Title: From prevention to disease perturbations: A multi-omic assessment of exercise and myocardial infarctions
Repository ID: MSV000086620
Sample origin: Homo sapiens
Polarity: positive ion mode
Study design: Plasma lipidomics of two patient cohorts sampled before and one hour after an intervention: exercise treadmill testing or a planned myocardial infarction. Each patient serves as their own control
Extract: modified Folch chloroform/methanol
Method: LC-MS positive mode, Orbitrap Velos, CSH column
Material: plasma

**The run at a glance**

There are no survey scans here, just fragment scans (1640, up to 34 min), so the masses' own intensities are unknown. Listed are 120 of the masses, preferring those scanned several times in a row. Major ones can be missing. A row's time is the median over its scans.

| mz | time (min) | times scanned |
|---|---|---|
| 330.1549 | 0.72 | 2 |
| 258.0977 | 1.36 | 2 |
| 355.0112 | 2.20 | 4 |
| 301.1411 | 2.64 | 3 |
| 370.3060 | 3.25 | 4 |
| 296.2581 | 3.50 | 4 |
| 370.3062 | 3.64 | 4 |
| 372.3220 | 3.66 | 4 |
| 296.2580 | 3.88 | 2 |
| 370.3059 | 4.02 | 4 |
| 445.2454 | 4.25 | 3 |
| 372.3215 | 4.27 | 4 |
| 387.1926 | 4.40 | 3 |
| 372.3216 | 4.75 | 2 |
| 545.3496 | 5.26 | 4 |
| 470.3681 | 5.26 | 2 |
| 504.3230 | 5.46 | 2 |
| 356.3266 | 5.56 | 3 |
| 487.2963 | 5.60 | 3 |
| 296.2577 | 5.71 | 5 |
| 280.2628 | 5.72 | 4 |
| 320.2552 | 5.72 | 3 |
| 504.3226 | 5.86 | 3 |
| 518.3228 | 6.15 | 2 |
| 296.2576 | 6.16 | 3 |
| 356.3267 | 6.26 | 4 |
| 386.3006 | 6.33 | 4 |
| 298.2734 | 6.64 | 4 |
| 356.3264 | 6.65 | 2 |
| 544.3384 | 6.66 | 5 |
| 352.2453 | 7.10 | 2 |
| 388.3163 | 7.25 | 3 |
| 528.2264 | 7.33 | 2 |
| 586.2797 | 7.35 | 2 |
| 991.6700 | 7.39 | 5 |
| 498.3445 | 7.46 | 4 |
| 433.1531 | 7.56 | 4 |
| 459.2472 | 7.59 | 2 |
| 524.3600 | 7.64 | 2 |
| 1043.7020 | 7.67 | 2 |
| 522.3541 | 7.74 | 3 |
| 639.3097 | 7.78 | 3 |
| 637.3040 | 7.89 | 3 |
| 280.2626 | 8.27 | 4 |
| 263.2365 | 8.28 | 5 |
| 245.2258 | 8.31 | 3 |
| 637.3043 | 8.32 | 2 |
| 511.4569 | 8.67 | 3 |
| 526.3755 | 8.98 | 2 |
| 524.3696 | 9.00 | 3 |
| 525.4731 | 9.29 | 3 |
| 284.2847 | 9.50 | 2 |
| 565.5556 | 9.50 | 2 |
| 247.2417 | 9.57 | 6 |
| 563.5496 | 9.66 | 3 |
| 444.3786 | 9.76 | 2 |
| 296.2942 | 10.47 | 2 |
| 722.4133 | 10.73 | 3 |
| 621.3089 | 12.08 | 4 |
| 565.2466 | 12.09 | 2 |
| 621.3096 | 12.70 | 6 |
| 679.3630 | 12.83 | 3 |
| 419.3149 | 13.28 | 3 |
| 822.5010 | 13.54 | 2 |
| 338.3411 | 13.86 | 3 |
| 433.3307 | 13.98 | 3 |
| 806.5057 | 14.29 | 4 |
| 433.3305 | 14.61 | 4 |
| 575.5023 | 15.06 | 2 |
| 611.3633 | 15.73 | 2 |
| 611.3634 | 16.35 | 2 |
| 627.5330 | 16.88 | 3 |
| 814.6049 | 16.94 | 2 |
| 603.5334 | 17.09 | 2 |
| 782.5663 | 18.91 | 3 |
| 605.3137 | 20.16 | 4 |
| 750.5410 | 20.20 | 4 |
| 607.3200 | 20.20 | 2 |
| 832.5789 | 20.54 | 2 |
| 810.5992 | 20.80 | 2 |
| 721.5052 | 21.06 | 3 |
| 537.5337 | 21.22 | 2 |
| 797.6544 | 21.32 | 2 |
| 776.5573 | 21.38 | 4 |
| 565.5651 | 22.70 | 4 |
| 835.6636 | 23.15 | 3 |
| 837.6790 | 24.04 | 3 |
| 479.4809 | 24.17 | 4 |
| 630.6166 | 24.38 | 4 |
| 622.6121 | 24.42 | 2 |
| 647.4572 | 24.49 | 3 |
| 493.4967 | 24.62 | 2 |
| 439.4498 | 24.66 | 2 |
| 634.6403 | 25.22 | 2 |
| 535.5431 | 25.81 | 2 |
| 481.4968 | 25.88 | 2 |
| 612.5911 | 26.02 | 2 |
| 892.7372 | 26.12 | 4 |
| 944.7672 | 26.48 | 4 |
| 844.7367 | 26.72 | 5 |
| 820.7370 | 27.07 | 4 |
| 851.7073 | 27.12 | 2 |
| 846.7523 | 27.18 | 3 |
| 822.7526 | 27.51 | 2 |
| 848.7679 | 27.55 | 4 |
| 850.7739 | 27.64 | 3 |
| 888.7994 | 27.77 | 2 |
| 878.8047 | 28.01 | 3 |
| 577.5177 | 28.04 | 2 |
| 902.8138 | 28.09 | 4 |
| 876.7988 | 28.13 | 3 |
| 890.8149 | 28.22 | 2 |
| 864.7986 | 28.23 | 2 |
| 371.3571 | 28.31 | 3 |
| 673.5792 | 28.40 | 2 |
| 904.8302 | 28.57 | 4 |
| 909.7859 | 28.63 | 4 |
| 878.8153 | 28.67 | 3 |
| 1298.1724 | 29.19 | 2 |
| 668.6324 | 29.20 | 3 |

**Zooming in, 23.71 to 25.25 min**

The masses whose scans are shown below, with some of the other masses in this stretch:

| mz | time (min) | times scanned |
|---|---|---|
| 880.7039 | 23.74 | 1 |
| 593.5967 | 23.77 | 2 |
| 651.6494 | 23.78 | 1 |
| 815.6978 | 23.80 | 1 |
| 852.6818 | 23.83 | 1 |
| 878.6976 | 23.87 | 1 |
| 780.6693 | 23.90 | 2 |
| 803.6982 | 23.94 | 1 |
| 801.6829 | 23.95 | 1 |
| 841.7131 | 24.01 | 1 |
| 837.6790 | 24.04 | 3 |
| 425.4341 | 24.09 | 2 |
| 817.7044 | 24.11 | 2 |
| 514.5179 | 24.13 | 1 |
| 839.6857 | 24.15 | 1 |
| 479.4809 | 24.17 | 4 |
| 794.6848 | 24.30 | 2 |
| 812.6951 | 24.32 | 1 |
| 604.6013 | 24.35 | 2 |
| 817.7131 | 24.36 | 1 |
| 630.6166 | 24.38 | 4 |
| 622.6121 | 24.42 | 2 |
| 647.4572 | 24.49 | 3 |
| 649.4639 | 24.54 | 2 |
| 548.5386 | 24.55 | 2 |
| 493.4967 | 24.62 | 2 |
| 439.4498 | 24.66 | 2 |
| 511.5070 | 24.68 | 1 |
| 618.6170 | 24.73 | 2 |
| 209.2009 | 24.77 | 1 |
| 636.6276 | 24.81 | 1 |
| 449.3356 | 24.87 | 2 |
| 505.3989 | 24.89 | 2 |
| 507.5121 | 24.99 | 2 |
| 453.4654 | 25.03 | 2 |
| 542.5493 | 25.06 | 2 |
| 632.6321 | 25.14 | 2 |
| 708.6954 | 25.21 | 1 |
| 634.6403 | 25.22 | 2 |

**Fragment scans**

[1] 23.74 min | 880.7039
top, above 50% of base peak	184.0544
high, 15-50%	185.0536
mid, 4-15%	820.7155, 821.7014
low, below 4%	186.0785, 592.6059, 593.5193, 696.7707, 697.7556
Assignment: Ion formula probably C52H97NO7P+. What was isolated is the M+2 isotope of that ion.

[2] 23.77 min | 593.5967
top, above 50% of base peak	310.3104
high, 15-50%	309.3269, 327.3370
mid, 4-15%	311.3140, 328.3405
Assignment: Likely CCCCCCCCCCCCCCCCCC(=O)NCCNC(=O)CCCCCCCCCCCCCCCCC or a close isomer (C38H76N2O2, [M+H]+). Confidence 0.75. Likely class: Fatty Acyls.
Peak formulas, by exact mass: 309.3269: C20H41N2+ | 310.3104: C20H40NO+ | 327.3370: C20H43N2O+

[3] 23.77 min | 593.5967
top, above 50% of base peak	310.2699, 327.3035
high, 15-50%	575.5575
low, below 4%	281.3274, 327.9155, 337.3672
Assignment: Ion formula C38H77N2O2+; adduct and structure open. A better scan would help confirm this.

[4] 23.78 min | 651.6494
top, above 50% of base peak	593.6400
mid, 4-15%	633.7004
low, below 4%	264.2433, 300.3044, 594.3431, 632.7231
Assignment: Likely inorganic or metal-containing ion. Confidence 0.80.

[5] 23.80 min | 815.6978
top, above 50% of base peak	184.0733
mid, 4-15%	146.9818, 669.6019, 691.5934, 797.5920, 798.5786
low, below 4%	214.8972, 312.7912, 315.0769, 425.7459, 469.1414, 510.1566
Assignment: Ion formula probably C47H96N2O6P+. A better scan would help confirm this. Confidence 0.85.
Peak formulas, by exact mass: 184.0733: C5H15NO4P+

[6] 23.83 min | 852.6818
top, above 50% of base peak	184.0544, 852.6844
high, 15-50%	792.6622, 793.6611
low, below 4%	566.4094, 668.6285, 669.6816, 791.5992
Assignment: Ion formula probably C50H95NO7P+. A better scan would help confirm this. Much of the strong signal is not assigned to this ion.

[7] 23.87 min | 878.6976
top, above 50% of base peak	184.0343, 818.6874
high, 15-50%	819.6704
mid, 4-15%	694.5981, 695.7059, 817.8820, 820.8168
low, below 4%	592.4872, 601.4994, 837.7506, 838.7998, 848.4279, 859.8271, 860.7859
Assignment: Ion formula probably C52H97NO7P+. A better scan would help confirm this.

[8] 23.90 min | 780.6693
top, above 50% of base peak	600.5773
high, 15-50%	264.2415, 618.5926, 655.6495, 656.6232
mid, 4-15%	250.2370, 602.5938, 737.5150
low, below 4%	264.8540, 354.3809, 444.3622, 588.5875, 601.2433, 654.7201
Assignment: Ion formula C47H90NO7+; adduct and structure open. A better scan would help confirm this.

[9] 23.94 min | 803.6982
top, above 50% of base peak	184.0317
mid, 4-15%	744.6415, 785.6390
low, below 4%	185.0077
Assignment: Ion formula probably C46H96N2O6P+.

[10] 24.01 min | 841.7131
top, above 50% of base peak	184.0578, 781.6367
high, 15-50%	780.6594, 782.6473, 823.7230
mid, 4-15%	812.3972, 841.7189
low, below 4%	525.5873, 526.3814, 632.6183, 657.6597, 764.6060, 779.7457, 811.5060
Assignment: Ion formula probably C49H98N2O6P+. A better scan would help confirm this.

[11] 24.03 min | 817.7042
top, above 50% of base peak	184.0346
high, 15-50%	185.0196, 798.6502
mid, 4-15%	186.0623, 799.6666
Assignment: Ion formula C47H96N2O6P+; adduct and structure open. What was isolated is the M+2 isotope of that ion.

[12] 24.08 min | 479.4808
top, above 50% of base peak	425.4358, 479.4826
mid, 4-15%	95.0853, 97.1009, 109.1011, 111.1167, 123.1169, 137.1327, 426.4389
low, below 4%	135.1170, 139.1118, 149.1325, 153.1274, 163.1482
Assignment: Ion formula probably C32H63O2+. Confidence 0.58.
Peak formulas, by exact mass: 95.0853: C7H11+ | 97.1009: C7H13+ | 109.1011: C8H13+ | 111.1167: C8H15+ | 123.1169: C9H15+ | 135.1170: C10H15+ | 137.1327: C10H17+ | 139.1118: C9H15O+ | 149.1325: C11H17+ | 153.1274: C10H17O+ | 163.1482: C12H19+ | 425.4358: C28H57O2+ | 479.4826: C32H63O2+ (precursor)

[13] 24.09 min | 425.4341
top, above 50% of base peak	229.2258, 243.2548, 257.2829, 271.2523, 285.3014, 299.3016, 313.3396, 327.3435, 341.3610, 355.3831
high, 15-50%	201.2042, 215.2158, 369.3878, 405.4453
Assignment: Ion formula probably C28H57O2+. Much of the strong signal is not assigned to this ion.

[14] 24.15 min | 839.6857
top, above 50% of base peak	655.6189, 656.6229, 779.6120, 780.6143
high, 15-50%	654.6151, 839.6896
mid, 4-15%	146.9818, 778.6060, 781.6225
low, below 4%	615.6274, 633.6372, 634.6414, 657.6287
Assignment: Ion formula probably C47H95N2NaO6P+. What was isolated is the M+2 isotope of that ion. Confidence 0.51.

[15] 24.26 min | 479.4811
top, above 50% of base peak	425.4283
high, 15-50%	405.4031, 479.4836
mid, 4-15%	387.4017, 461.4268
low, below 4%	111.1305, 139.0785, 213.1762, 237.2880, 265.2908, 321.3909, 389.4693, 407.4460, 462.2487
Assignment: Ion formula probably C32H63O2+. Another ion of the same compound would help confirm this. Much of the strong signal is not assigned to this ion.

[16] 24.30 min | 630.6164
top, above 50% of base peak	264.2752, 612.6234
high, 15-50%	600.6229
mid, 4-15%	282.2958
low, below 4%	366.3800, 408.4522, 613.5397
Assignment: Ion formula C42H80NO2+; adduct and structure open. A better scan would help confirm this. Much of the strong signal is not assigned to this ion.

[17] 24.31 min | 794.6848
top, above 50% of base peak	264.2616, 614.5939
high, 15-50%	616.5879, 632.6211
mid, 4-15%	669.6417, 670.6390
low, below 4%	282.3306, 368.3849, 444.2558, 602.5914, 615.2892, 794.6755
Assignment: Ion formula C48H92NO7+; adduct and structure open. A better scan would help confirm this.

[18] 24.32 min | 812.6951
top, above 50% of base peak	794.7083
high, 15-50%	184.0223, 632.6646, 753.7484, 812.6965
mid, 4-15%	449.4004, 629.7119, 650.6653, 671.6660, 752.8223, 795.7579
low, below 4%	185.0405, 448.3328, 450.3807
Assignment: Ion formula probably C48H94NO8+. A better scan would help confirm this. Much of the strong signal is not assigned to this ion.

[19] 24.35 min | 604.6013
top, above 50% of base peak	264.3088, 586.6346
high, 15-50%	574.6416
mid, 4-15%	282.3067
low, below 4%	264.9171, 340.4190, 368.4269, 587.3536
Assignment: Ion formula C40H78NO2+; adduct and structure open. A better scan would help confirm this. Much of the strong signal is not assigned to this ion.

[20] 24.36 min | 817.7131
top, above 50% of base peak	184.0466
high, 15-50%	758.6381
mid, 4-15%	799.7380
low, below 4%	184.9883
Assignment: Ion formula probably C47H98N2O6P+. A better scan would help confirm this.

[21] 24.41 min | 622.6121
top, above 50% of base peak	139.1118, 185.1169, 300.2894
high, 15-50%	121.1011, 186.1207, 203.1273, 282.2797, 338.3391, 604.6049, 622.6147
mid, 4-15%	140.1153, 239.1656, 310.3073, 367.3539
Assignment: Ion formula C40H80NO3+; adduct and structure open. Confidence 0.99.
Possible structures for C40H79NO3 [M+H]+ (probability): N-docosanoyl-3-ketodihydrosphingosine, CCCCCCCCCCCCCCCCCCCCCC(=O)NC(CO)C(=O)CCCCCCCCCCCCCCC: 0.19 | none of these: 0.81
Peak formulas, by exact mass: 121.1011: C9H13+ | 139.1118: C9H15O+ | 185.1169: C10H17O3+ | 282.2797: C18H36NO+ | 300.2894: C18H38NO2+ | 622.6147: C40H80NO3+ (precursor)

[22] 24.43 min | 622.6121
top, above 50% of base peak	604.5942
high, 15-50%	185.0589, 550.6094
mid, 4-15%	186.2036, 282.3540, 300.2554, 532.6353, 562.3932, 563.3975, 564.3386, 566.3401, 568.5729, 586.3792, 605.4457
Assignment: Ion formula probably C40H80NO3+.

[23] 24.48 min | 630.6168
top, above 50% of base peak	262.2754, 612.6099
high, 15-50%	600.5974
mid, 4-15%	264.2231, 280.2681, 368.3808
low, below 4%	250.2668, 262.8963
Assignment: Ion formula probably C42H80NO2+. A better scan would help confirm this.

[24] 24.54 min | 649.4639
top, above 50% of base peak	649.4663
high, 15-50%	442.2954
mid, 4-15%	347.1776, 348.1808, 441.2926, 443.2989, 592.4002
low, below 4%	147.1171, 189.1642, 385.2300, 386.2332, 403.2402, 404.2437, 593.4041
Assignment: Ion formula probably C42H64O3P+. What was isolated is the M+2 isotope of that ion.

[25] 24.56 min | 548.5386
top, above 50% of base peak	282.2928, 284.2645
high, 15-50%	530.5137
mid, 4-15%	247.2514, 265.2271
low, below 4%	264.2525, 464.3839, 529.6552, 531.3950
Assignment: Ion formula C36H70NO2+; adduct and structure open. A better scan would help confirm this. Much of the strong signal is not assigned to this ion.

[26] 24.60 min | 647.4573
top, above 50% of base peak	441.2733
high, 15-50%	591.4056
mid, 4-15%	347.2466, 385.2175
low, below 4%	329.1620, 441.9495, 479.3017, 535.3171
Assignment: Ion formula C42H64O3P+; adduct and structure open. A better scan would help confirm this.

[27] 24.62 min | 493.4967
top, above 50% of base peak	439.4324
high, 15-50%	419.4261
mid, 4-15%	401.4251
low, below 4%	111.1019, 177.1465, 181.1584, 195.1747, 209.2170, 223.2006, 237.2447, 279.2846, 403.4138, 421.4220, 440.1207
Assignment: Ion formula probably C33H65O2+. A better scan would help confirm this. Much of the strong signal is not assigned to this ion.

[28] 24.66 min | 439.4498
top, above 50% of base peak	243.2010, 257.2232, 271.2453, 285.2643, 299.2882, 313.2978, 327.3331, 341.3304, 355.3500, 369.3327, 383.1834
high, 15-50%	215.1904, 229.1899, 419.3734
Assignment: Ion formula C29H59O2+; adduct and structure open. A better scan would help confirm this. Much of the strong signal is not assigned to this ion.

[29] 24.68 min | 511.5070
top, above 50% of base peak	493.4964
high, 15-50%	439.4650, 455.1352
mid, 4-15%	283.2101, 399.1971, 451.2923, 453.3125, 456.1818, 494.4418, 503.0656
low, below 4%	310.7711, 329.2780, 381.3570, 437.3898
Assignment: Ion formula probably C33H67O3+. Confidence 0.79.
Peak formulas, by exact mass: 493.4964: C33H65O2+

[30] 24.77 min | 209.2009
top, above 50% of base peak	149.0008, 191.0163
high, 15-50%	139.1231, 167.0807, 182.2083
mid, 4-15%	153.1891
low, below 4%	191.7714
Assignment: Ion formula C13H25N2+; adduct and structure open. A better scan would help confirm this. Much of the strong signal is not assigned to this ion.

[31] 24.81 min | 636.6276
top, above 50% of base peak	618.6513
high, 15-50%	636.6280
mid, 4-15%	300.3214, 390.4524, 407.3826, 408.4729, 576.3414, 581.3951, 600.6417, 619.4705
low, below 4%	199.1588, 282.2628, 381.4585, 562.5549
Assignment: Ion formula probably C41H82NO3+. Another ion of the same compound would help confirm this. Much of the strong signal is not assigned to this ion.

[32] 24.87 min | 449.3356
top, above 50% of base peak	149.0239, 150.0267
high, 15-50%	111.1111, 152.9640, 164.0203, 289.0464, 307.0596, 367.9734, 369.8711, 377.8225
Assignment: Ion formula probably C26H45N2O4+. A better scan would help confirm this.

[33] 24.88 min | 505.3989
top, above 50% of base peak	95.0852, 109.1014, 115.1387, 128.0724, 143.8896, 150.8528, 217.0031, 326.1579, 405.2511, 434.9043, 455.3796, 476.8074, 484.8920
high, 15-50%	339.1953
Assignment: Ion formula probably C30H53N2O4+. A better scan would help confirm this.

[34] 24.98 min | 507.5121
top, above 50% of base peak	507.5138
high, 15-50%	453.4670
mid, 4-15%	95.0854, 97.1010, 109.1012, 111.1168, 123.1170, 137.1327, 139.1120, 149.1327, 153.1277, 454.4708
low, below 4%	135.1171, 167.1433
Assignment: Ion formula probably C34H67O2+. Confidence 0.52.
Peak formulas, by exact mass: 95.0854: C7H11+ | 97.1010: C7H13+ | 109.1012: C8H13+ | 111.1168: C8H15+ | 123.1170: C9H15+ | 135.1171: C10H15+ | 137.1327: C10H17+ | 139.1120: C9H15O+ | 149.1327: C11H17+ | 153.1277: C10H17O+ | 167.1433: C11H19O+ | 453.4670: C30H61O2+ | 507.5138: C34H67O2+ (precursor)

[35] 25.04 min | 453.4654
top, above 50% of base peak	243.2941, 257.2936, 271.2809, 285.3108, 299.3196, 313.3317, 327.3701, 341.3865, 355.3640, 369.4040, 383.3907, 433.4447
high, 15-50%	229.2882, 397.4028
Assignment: Ion formula probably C30H61O2+. Much of the strong signal is not assigned to this ion.

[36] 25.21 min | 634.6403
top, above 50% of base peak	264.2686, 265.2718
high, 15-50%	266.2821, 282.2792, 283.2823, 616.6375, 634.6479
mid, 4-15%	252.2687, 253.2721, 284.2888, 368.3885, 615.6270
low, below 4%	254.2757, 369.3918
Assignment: Likely inorganic or metal-containing ion. A better scan would help confirm this. Confidence 0.78.

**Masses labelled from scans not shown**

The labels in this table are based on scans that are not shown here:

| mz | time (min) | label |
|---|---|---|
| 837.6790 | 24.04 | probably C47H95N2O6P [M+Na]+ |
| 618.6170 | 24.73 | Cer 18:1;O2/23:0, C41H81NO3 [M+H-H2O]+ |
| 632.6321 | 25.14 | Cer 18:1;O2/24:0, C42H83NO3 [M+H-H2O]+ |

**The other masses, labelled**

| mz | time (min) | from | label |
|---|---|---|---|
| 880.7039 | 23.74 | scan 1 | perhaps an isotope peak of C52H97NO7P+ |
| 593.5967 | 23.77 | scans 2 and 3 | likely CCCCCCCCCCCCCCCCCC(=O)NCCNC(=O)CCCCCCCCCCCCCCCCC or an isomer, C38H76N2O2 [M+H]+, usually a lab contaminant |
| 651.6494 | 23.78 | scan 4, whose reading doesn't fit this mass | not assigned |
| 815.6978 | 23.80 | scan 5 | tentatively C47H96N2O6P+ |
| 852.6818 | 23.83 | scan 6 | tentatively C50H95NO7P+ (the spectrum may be mixed) |
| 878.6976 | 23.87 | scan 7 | tentatively C52H97NO7P+ |
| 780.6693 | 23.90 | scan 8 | probably C47H90NO7+ |
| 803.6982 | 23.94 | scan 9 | tentatively C46H96N2O6P+ |
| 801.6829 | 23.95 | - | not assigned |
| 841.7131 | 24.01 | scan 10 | tentatively C49H98N2O6P+ |
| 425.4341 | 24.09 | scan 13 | tentatively C28H57O2+ (the spectrum may be mixed) |
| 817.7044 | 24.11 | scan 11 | perhaps an isotope peak of C47H96N2O6P+ |
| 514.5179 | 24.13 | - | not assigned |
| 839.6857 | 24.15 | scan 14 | perhaps an isotope peak of C47H95N2NaO6P+ |
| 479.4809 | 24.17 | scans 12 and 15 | tentatively C32H63O2+ |
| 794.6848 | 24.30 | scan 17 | probably C48H92NO7+ |
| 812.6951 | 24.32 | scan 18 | tentatively C48H94NO8+ (the spectrum may be mixed) |
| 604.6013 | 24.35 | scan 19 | probably C40H78NO2+ (the spectrum may be mixed) |
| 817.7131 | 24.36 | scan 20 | tentatively C47H98N2O6P+ |
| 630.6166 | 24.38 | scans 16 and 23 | probably C42H80NO2+ (the spectrum may be mixed) |
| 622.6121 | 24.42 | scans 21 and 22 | C40H80NO3+ |
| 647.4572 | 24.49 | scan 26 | probably C42H64O3P+ |
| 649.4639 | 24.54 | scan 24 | perhaps an isotope peak of C42H64O3P+ |
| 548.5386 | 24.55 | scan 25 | probably C36H70NO2+ (the spectrum may be mixed) |
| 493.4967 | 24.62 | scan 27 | tentatively C33H65O2+ (the spectrum may be mixed) |
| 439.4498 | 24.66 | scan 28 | probably C29H59O2+ (the spectrum may be mixed) |
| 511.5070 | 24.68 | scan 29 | tentatively C33H67O3+ |
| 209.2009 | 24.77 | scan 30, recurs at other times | probably C13H25N2+ (the spectrum may be mixed) (perhaps background, or a peak's tail) |
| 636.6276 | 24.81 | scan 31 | tentatively C41H82NO3+ (the spectrum may be mixed) |
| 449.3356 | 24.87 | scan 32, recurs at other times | tentatively C26H45N2O4+ (perhaps background, or a peak's tail) |
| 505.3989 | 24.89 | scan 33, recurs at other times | tentatively C30H53N2O4+ (perhaps background, or a peak's tail) |
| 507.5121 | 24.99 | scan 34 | tentatively C34H67O2+ |
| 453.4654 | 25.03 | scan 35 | tentatively C30H61O2+ (the spectrum may be mixed) |
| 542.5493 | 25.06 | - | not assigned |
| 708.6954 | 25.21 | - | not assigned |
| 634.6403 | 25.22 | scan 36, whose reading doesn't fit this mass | not assigned |